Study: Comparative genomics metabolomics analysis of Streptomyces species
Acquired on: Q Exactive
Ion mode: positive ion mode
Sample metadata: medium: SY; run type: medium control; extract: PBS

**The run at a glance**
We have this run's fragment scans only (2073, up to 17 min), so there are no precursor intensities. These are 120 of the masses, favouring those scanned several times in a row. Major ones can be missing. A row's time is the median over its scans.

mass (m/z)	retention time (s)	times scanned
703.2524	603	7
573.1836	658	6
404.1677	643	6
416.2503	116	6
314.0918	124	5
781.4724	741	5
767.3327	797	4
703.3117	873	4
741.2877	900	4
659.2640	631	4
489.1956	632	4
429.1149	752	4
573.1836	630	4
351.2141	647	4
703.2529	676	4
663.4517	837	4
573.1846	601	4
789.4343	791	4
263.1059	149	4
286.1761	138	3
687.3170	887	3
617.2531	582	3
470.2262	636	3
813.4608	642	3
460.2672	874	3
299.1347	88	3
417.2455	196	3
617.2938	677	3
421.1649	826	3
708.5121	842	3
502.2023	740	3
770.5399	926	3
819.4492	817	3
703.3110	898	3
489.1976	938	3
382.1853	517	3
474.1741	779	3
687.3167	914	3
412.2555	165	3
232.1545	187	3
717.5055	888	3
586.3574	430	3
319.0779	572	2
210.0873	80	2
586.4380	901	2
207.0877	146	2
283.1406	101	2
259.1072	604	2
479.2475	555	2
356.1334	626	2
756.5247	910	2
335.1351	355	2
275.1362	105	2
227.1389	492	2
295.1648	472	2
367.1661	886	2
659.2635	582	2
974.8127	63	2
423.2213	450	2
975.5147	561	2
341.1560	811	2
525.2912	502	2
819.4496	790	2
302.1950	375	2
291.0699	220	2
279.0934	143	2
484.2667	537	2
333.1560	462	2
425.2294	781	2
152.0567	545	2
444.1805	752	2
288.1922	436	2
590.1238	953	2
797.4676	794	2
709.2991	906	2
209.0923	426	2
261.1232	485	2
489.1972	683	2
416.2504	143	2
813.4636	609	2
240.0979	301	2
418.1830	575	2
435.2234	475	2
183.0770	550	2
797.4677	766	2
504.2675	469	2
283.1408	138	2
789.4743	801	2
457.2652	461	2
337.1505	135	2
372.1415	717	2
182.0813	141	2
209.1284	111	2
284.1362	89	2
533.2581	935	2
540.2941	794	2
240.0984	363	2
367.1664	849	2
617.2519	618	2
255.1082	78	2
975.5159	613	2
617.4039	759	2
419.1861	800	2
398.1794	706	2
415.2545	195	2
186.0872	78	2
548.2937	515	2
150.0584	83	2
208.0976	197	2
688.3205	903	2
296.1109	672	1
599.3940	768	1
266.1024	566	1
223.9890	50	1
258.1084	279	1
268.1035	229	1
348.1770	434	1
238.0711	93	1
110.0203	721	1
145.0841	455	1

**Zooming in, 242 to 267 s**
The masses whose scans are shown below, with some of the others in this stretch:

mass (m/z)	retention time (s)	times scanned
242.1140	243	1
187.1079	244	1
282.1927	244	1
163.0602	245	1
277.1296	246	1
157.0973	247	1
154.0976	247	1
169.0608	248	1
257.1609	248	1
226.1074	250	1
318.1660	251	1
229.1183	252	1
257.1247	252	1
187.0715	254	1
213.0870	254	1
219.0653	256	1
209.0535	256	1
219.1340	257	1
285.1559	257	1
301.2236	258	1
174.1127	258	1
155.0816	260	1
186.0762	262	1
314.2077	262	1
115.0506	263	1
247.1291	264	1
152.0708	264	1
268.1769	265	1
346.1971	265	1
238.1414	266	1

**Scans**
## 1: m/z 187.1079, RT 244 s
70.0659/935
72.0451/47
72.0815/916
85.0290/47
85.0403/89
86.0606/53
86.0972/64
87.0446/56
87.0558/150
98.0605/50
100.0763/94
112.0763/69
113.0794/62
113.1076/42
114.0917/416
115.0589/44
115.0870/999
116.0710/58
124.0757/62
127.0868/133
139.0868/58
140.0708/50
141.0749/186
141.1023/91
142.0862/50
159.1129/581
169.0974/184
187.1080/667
Likely formula C8H14N2O3 ([M+H]+, ion C8H15N2O3+). Confidence 0.80.
Assigned peaks:
70.0659 = C4H8N+ loss of C4H7NO3
72.0451 = C3H6NO+ loss of C5H9NO2
72.0815 = C4H10N+ loss of C4H5NO3
85.0290 = C4H5O2+ loss of C4H10N2O
85.0403 = C3H5N2O+ loss of C5H10O2
86.0606 = C4H8NO+ loss of C4H7NO2
86.0972 = C5H12N+ loss of C3H3NO3
87.0446 = C4H7O2+ loss of C4H8N2O
87.0558 = C3H7N2O+ loss of C5H8O2
98.0605 = C5H8NO+ loss of C3H7NO2
100.0763 = C5H10NO+ loss of C3H5NO2
112.0763 = C6H10NO+ loss of C2H5NO2
113.1076 = C6H13N2+ loss of C2H2O3
114.0917 = C6H12NO+ loss of C2H3NO2
115.0870 = C5H11N2O+ loss of C3H4O2
116.0710 = C5H10NO2+ loss of C3H5NO
124.0757 = C7H10NO+ loss of CH5NO2
127.0868 = C6H11N2O+ loss of C2H4O2
139.0868 = C7H11N2O+ loss of CH4O2
140.0708 = C7H10NO2+ loss of CH5NO
141.1023 = C7H13N2O+ loss of CH2O2
142.0862 = C7H12NO2+ loss of CH3NO
159.1129 = C7H15N2O2+ loss of CO
169.0974 = C8H13N2O2+ loss of H2O
187.1080 = C8H15N2O3+ (precursor)

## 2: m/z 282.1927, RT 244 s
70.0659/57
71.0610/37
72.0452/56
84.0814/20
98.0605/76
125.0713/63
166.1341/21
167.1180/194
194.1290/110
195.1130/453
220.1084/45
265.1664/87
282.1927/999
Likely formula C13H23N5O2 ([M+H]+, ion C13H24N5O2+). Confidence 0.91. Class: Carboxylic acids and derivatives.
Assigned peaks:
70.0659 = C4H8N+
71.0610 = C3H7N2+
72.0452 = C3H6NO+
84.0814 = C5H10N+ loss of C8H14N4O2
98.0605 = C5H8NO+ loss of C8H16N4O
125.0713 = C6H9N2O+ loss of C7H15N3O
166.1341 = C9H16N3+ loss of C4H8N2O2
167.1180 = C9H15N2O+ loss of C4H9N3O
194.1290 = C10H16N3O+ loss of C3H8N2O
195.1130 = C10H15N2O2+ loss of C3H9N3
265.1664 = C13H21N4O2+ loss of NH3
282.1927 = C13H24N5O2+ (precursor)

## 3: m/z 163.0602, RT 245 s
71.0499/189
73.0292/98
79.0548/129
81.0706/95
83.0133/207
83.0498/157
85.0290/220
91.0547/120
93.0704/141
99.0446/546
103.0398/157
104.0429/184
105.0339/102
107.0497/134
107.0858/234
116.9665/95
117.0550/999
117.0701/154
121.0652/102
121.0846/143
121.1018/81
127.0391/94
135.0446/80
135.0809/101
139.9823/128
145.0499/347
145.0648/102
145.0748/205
Composition C6H11O5+; not identified further. Confidence 1.00.
Assigned peaks:
71.0499 = C4H7O+ loss of C2H4O4
73.0292 = C3H5O2+ loss of C3H6O3
83.0133 = C4H3O2+
83.0498 = C5H7O+ loss of CH4O4
85.0290 = C4H5O2+ loss of C2H6O3
99.0446 = C5H7O2+ loss of CH2O2 + H2O
103.0398 = C4H7O3+ loss of C2H4O2
117.0550 = C5H9O3+ loss of CH2O2
127.0391 = C6H7O3+ loss of 2 H2O
145.0499 = C6H9O4+ loss of H2O

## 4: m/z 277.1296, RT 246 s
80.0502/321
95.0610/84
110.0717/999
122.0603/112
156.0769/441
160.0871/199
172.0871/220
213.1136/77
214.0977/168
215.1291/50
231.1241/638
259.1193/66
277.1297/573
[M+H]+ of C13H16N4O3, probably O=C(CCn1cccc1)NC(Cc1cnc[nH]1)C(=O)O. Confidence 0.74.
Possible structures for C13H16N4O3 [M+H]+ (probability):
O=C(CCn1cccc1)NC(Cc1cnc[nH]1)C(=O)O 74%
not listed 26%
Assigned peaks:
80.0502 = C5H6N+ (piece *Cn1cccc1)
95.0610 = C5H7N2+ loss of C8H10N2O3
110.0717 = C5H8N3+ histidine immonium
122.0603 = C7H8NO+ (piece *C(=O)CCn1cccc1)
156.0769 = C6H10N3O2+ (piece *NC(Cc1cnc[nH]1)C(=O)O)
160.0871 = C9H10N3+ loss of C4H7NO3
172.0871 = C10H10N3+ loss of C3H7NO3
213.1136 = C12H13N4+ loss of CH2O2 + H2O
214.0977 = C12H12N3O+ loss of CH5NO2
215.1291 = C12H15N4+ loss of CH2O3
231.1241 = C12H15N4O+ loss of CH2O2
259.1193 = C13H15N4O2+ loss of H2O
277.1297 = C13H17N4O3+ (precursor)

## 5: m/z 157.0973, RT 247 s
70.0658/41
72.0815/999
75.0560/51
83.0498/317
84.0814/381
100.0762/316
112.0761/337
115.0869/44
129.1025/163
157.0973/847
Composition C7H13N2O2+; not identified further. Confidence 1.00. Class: Carboxylic acids and derivatives.
Assigned peaks:
70.0658 = C4H8N+ loss of C3H5NO2
72.0815 = C4H10N+ loss of C3H3NO2
75.0560 = C2H7N2O+ loss of C5H6O
83.0498 = C5H7O+ loss of C2H6N2O
84.0814 = C5H10N+ loss of C2H3NO2
100.0762 = C5H10NO+ loss of C2H3NO
112.0761 = C6H10NO+ loss of CH3NO
115.0869 = C5H11N2O+ loss of C2H2O
129.1025 = C6H13N2O+ loss of CO
157.0973 = C7H13N2O2+ (precursor)

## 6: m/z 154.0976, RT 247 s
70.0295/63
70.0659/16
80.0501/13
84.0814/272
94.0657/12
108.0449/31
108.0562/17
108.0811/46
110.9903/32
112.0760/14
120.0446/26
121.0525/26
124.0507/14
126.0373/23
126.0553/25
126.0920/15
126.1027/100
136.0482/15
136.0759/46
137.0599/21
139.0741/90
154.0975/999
Likely formula C7H11N3O ([M+H]+, ion C7H12N3O+). Confidence 0.91.
Assigned peaks:
70.0295 = C3H4NO+ loss of C4H8N2
70.0659 = C4H8N+ loss of C3H4N2O
80.0501 = C5H6N+ loss of C2H6N2O
84.0814 = C5H10N+ loss of C2H2N2O
94.0657 = C6H8N+ loss of CH4N2O
108.0449 = C6H6NO+ loss of CH6N2
108.0562 = C5H6N3+ loss of C2H6O
112.0760 = C6H10NO+ loss of CH2N2
124.0507 = C5H6N3O+ loss of C2H6
126.1027 = C6H12N3+ loss of CO
139.0741 = C6H9N3O+•
154.0975 = C7H12N3O+ (precursor)

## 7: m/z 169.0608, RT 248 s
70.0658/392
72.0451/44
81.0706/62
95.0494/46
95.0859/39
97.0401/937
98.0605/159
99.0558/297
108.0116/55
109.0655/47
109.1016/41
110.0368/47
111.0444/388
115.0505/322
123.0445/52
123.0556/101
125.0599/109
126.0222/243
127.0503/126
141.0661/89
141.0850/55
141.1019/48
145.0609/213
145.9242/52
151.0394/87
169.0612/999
Composition C7H9N2O3+; not identified further. Confidence 0.99.
Assigned peaks:
70.0658 = C4H8N+ loss of C3HNO3
72.0451 = C3H6NO+ loss of C4H3NO2
81.0706 = C6H9+ loss of CN2O3
95.0494 = C6H7O+ loss of CH2N2O2
97.0401 = C4H5N2O+ loss of C3H4O2
98.0605 = C5H8NO+ loss of C2HNO2
99.0558 = C4H7N2O+ loss of C3H2O2
111.0444 = C6H7O2+ loss of CH2N2O
115.0505 = C4H7N2O2+ loss of C3H2O
123.0556 = C6H7N2O+ loss of CH2O2
127.0503 = C5H7N2O2+ loss of C2H2O
141.0661 = C6H9N2O2+ loss of CO
169.0612 = C7H9N2O3+ (precursor)

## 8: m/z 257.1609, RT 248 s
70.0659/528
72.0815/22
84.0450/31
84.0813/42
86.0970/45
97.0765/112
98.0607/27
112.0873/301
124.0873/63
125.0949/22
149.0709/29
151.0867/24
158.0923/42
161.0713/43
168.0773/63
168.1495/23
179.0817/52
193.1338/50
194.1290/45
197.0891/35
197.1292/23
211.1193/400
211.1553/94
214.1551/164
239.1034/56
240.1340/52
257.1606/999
Best ion formula, uncertain: C11H21N4O3+. Confidence 0.87.
Assigned peaks:
70.0659 = C4H8N+ loss of C7H13N3O3
72.0815 = C4H10N+ loss of C7H11N3O3
84.0450 = C4H6NO+ loss of C7H15N3O2
84.0813 = C5H10N+ loss of C6H11N3O3
86.0970 = C5H12N+ loss of C6H9N3O3
97.0765 = C5H9N2+ loss of C6H12N2O3
98.0607 = C5H8NO+ loss of C6H13N3O2
112.0873 = C5H10N3+ loss of C6H11NO3
124.0873 = C6H10N3+ loss of C5H11NO3
149.0709 = C8H9N2O+
151.0867 = C8H11N2O+ loss of C3H10N2O2
158.0923 = C6H12N3O2+ loss of C5H9NO
161.0713 = C9H9N2O+
168.0773 = C7H10N3O2+ loss of C4H11NO
168.1495 = C9H18N3+ loss of C2H3NO3
179.0817 = C9H11N2O2+
194.1290 = C10H16N3O+ loss of CH5NO2
197.1292 = C10H17N2O2+ loss of CH4N2O
211.1193 = C9H15N4O2+ loss of C2H6O
211.1553 = C10H19N4O+ loss of CH2O2
214.1551 = C10H20N3O2+ loss of HNCO
240.1340 = C11H18N3O3+ loss of NH3
257.1606 = C11H21N4O3+ (precursor)

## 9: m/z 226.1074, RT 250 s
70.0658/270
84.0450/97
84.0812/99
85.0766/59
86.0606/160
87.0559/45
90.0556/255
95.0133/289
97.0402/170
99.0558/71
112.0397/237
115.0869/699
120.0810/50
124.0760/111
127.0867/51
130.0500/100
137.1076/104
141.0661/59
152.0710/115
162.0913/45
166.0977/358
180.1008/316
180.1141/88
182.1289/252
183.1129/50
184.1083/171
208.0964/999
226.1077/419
Composition C11H16NO4+; not identified further. Confidence 0.98.
Assigned peaks:
70.0658 = C4H8N+ loss of C7H8O4
84.0450 = C4H6NO+ loss of C7H10O3
84.0812 = C5H10N+ loss of C6H6O4
86.0606 = C4H8NO+ loss of C7H8O3
90.0556 = C3H8NO2+ loss of C8H8O2
95.0133 = C5H3O2+ loss of C6H13NO2
112.0397 = C5H6NO2+ loss of C6H10O2
120.0810 = C8H10N+ loss of C3H6O4
124.0760 = C7H10NO+ loss of C4H6O3
130.0500 = C5H8NO3+ loss of C6H8O
152.0710 = C8H10NO2+ loss of C3H6O2
162.0913 = C10H12NO+ loss of CH2O2 + H2O
208.0964 = C11H14NO3+ loss of H2O
226.1077 = C11H16NO4+ (precursor)

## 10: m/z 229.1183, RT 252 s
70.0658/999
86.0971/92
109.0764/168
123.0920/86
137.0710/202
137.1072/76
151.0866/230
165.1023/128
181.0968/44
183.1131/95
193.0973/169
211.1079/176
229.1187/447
Composition C10H17N2O4+; not identified further. Confidence 0.99.
Assigned peaks:
70.0658 = C4H8N+ loss of C6H9NO4
86.0971 = C5H12N+ loss of C5H5NO4
109.0764 = C6H9N2+ loss of C4H8O4
123.0920 = C7H11N2+ loss of C3H6O4
137.0710 = C7H9N2O+ loss of C3H8O3
137.1072 = C8H13N2+ loss of C2H4O4
151.0866 = C8H11N2O+ loss of C2H6O3
165.1023 = C9H13N2O+ loss of CH2O2 + H2O
181.0968 = C9H13N2O2+ loss of CH4O2
183.1131 = C9H15N2O2+ loss of CH2O2
193.0973 = C10H13N2O2+ loss of 2 H2O
211.1079 = C10H15N2O3+ loss of H2O
229.1187 = C10H17N2O4+ (precursor)

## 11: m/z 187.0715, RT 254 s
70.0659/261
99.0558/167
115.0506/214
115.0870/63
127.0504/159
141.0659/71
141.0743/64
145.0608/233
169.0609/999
Likely formula C7H10N2O4 ([M+H]+, ion C7H11N2O4+). Confidence 0.90.
Assigned peaks:
70.0659 = C4H8N+ loss of C3H3NO4
99.0558 = C4H7N2O+ loss of C3H4O3
115.0506 = C4H7N2O2+ loss of C3H4O2
115.0870 = C5H11N2O+ loss of C2O3
127.0504 = C5H7N2O2+ loss of C2H4O2
141.0659 = C6H9N2O2+ loss of CH2O2
145.0608 = C5H9N2O3+ loss of C2H2O
169.0609 = C7H9N2O3+ loss of H2O

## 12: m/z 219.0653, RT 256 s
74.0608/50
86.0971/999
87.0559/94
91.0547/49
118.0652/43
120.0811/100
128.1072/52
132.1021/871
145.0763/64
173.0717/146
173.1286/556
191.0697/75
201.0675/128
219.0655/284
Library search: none. No confident formula. Small ions: 145.0763 C9H9N2+, 87.0559 C3H7N2O+, 86.0971 C5H12N+, 74.0608 C3H8NO+.

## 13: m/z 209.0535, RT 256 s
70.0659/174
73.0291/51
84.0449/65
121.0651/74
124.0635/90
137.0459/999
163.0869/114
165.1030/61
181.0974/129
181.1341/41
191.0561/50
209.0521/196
Comes out with scan 11, and together they fit one molecule, C7H10N2O4, as [M+H]+ there and [M+Na]+ here. The ion is then C7H10N2NaO4+.
Assigned peaks:
70.0659 = C4H8N+ loss of C3H2NNaO4
73.0291 = C3H5O2+ loss of C4H5N2NaO2
84.0449 = C4H6NO+ loss of C3H4NNaO3
209.0521 = C7H10N2NaO4+ (precursor)

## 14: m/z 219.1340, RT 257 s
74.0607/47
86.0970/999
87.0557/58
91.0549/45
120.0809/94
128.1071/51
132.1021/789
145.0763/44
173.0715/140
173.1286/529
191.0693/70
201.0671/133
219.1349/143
Tentatively Serylleucine, CC(C)CC(NC(=O)C(N)CO)C(=O)O or a related isomer (C9H18N2O4, [M+H]+). Confidence 0.68. Class: Carboxylic acids and derivatives.
Assigned peaks:
74.0607 = C3H8NO+ loss of C6H11NO3
86.0970 = C5H12N+ loss of C4H7NO4
87.0557 = C3H7N2O+ loss of C6H12O3
91.0549 = C7H7+
120.0809 = C8H10N+
128.1071 = C7H14NO+ loss of C2H5NO3
132.1021 = C6H14NO2+ loss of C3H5NO2
173.1286 = C8H17N2O2+ loss of CH2O2
219.1349 = C9H19N2O4+ (precursor)

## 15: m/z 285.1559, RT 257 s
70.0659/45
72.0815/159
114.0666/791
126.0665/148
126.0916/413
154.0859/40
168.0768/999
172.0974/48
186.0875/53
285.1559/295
Likely formula C12H20N4O4 ([M+H]+, ion C12H21N4O4+). Confidence 0.77. Class: Carboxylic acids and derivatives.
Assigned peaks:
70.0659 = C4H8N+
72.0815 = C4H10N+
114.0666 = C4H8N3O+ loss of C8H13NO3
126.0665 = C5H8N3O+ loss of C7H13NO3
126.0916 = C7H12NO+ loss of C5H9N3O3
154.0859 = C8H12NO2+ loss of C4H9N3O2
168.0768 = C7H10N3O2+ loss of C5H11NO2
172.0974 = C8H14NO3+ loss of C4H7N3O
186.0875 = C7H12N3O3+ loss of C5H9NO
285.1559 = C12H21N4O4+ (precursor)

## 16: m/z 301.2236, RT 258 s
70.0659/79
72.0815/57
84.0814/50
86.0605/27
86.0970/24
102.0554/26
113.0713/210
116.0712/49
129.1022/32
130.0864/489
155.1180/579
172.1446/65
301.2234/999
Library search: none. Ranked ion formulas (unconfirmed): C14H29N4O3+, score 0.65. The first would be C14H28N4O3 as [M+H]+. If C14H29N4O3+: assigned ions: 172.1446 C8H18N3O+, 155.1180 C8H15N2O+, 130.0864 C6H12NO2+, 129.1022 C6H13N2O+, 116.0712 C5H10NO2+, 113.0713 C5H9N2O+, 102.0554 C4H8NO2+, 86.0970 C5H12N+, 86.0605 C4H8NO+, 84.0814 C5H10N+, 72.0815 C4H10N+, 70.0659 C4H8N+.

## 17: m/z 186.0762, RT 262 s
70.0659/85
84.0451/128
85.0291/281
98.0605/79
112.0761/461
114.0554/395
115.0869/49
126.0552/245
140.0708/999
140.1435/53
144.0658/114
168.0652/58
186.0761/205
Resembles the [M+H-H2O]+ spectrum of Monomethyl glutaric acid (COC(=O)CCCC(=O)O, m/z 129.0546); the precursor differs by +C2H3NO. That gives C8H12NO4+. The formula is firmer than the structure.
Assigned peaks:
85.0291 = C4H5O2+ loss of C4H7NO2
112.0761 = C6H10NO+ loss of C2H2O3
114.0554 = C5H8NO2+ loss of C3H4O2
126.0552 = C6H8NO2+ loss of C2H4O2
140.0708 = C7H10NO2+ loss of CH2O2
168.0652 = C8H10NO3+ loss of H2O
186.0761 = C8H12NO4+ (precursor)

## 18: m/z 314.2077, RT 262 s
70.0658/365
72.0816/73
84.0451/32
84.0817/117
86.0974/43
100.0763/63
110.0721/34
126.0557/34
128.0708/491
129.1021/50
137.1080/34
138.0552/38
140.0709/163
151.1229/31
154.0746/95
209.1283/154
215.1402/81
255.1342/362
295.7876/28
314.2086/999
Likely formula C15H28N3O4 ([M]+, ion C15H28N3O4+). Confidence 0.76.
Possible structures for C15H28N3O4 [M]+ (probability):
CC(C)C(NC(=O)C1CCCN1C(=O)C[N+](C)(C)C)C(=O)O (in silico) 12%
not listed 88%
Assigned peaks:
70.0658 = C4H8N+
72.0816 = C4H10N+
84.0451 = C4H6NO+
84.0817 = C5H10N+
86.0974 = C5H12N+
100.0763 = C5H10NO+
110.0721 = C5H8N3+
126.0557 = C6H8NO2+ loss of C9H20N2O2
128.0708 = C6H10NO2+ loss of C9H18N2O2
129.1021 = C6H13N2O+ loss of C9H15NO3
137.1080 = C8H13N2+ loss of C7H15NO4
138.0552 = C7H8NO2+ loss of C8H20N2O2
140.0709 = C7H10NO2+ loss of C8H18N2O2
151.1229 = C9H15N2+ loss of C6H13NO4
154.0746 = C7H10N2O2+•
209.1283 = C11H17N2O2+ loss of C4H11NO2
215.1402 = C10H19N2O3+ loss of C5H9NO
255.1342 = C12H19N2O4+ loss of C3H9N
314.2086 = C15H28N3O4+ (precursor)

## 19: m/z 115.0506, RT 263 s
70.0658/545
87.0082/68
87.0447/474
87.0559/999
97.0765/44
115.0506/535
Likely formula C4H6N2O2 ([M+H]+, ion C4H7N2O2+).

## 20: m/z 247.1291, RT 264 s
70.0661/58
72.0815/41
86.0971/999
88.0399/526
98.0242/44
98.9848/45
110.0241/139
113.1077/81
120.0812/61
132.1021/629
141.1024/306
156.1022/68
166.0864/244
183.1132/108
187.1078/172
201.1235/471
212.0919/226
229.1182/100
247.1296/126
[M+H]+ of aspartylleucine (C10H18N2O5); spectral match. CC(C)CC(NC(=O)C(N)CC(=O)O)C(=O)O Isomers are not excluded.
Assigned peaks:
70.0661 = C4H8N+ loss of C6H11NO5
72.0815 = C4H10N+ loss of C6H9NO5
86.0971 = C5H12N+ loss of C5H7NO5
88.0399 = C3H6NO2+ loss of C7H13NO3
98.0242 = C4H4NO2+ loss of C6H15NO3
110.0241 = C5H4NO2+
113.1077 = C6H13N2+ loss of C4H6O5
120.0812 = C8H10N+
132.1021 = C6H14NO2+ loss of C4H5NO3
141.1024 = C7H13N2O+ loss of C3H6O4
156.1022 = C8H14NO2+ loss of C2H5NO3
166.0864 = C9H12NO2+
183.1132 = C9H15N2O2+ loss of CH2O2 + H2O
187.1078 = C8H15N2O3+ loss of C2H4O2
201.1235 = C9H17N2O3+ loss of CH2O2
212.0919 = C10H14NO4+ loss of H2O + NH3
229.1182 = C10H17N2O4+ loss of H2O
247.1296 = C10H19N2O5+ (precursor)

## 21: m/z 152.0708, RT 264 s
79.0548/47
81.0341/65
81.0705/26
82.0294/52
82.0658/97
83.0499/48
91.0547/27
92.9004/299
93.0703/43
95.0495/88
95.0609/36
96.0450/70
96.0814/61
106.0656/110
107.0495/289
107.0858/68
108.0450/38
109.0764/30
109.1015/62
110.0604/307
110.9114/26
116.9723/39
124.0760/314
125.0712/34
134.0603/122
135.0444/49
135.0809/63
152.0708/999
Composition C8H10NO2+; not identified further. Confidence 1.00.
Assigned peaks:
79.0548 = C6H7+ loss of C2H3NO2
81.0341 = C5H5O+ loss of C3H5NO
81.0705 = C6H9+ loss of C2HNO2
82.0294 = C4H4NO+ loss of C4H6O
82.0658 = C5H8N+ loss of C3H2O2
83.0499 = C5H7O+ loss of C3H3NO
91.0547 = C7H7+ loss of CH3NO2
93.0703 = C7H9+ loss of CHNO2
95.0495 = C6H7O+ loss of C2H3NO
96.0450 = C5H6NO+ loss of C3H4O
96.0814 = C6H10N+ loss of C2O2
106.0656 = C7H8N+ loss of CH2O2
107.0495 = C7H7O+ loss of CH3NO
108.0450 = C6H6NO+ loss of C2H4O
110.0604 = C6H8NO+ loss of C2H2O
124.0760 = C7H10NO+ loss of CO
134.0603 = C8H8NO+ loss of H2O
135.0444 = C8H7O2+ loss of NH3
152.0708 = C8H10NO2+ (precursor)

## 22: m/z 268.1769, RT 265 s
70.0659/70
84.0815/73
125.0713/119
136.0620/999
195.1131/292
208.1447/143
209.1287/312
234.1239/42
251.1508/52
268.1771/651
Precursor ion composition C12H22N5O2+; no structure assigned.
Assigned peaks:
70.0659 = C4H8N+ loss of C8H14N4O2
84.0815 = C5H10N+ loss of C7H12N4O2
125.0713 = C6H9N2O+ loss of C6H13N3O
136.0620 = C5H6N5+ loss of C7H16O2
195.1131 = C10H15N2O2+ loss of C2H7N3
208.1447 = C11H18N3O+ loss of CH4N2O
209.1287 = C11H17N2O2+ loss of CH5N3
251.1508 = C12H19N4O2+ loss of NH3
268.1771 = C12H22N5O2+ (precursor)

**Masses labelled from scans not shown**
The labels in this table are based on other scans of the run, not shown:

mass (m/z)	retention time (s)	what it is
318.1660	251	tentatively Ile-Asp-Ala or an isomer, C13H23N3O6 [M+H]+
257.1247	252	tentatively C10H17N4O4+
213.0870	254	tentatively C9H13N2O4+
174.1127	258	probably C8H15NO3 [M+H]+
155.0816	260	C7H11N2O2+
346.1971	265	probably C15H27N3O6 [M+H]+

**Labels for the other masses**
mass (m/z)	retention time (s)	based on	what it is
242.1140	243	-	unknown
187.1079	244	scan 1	probably C8H14N2O3 [M+H]+
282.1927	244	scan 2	probably C13H23N5O2 [M+H]+
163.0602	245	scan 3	C6H11O5+
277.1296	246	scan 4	likely O=C(CCn1cccc1)NC(Cc1cnc[nH]1)C(=O)O, C13H16N4O3 [M+H]+
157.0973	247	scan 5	C7H13N2O2+
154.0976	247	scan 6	probably C7H11N3O [M+H]+
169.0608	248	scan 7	C7H9N2O3+
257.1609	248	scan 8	tentatively C11H21N4O3+
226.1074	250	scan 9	C11H16NO4+
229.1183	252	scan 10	C10H17N2O4+
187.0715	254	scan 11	probably C7H10N2O4 [M+H]+
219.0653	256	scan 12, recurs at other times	unknown (perhaps background, or a peak's tail)
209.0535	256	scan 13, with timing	probably [M+Na]+ of the molecule that gives 187.0715 (C7H10N2O4)
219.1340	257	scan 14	tentatively Serylleucine or an isomer, C9H18N2O4 [M+H]+
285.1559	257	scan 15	probably C12H20N4O4 [M+H]+
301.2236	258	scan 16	unknown
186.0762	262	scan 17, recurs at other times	C8H12NO4+ (perhaps background, or a peak's tail)
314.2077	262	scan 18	probably C15H28N3O4 [M]+
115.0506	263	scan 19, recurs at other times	probably C4H6N2O2 [M+H]+ (perhaps background, or a peak's tail)
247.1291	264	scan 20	putatively aspartylleucine or an isomer, C10H18N2O5 [M+H]+
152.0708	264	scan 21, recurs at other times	C8H10NO2+ (perhaps background, or a peak's tail)
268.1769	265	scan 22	C12H22N5O2+
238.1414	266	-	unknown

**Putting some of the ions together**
- At 254 s, 2 masses probably come from one molecule, C7H10N2O4: 187.0715 [M+H]+ and 209.0535 [M+Na]+.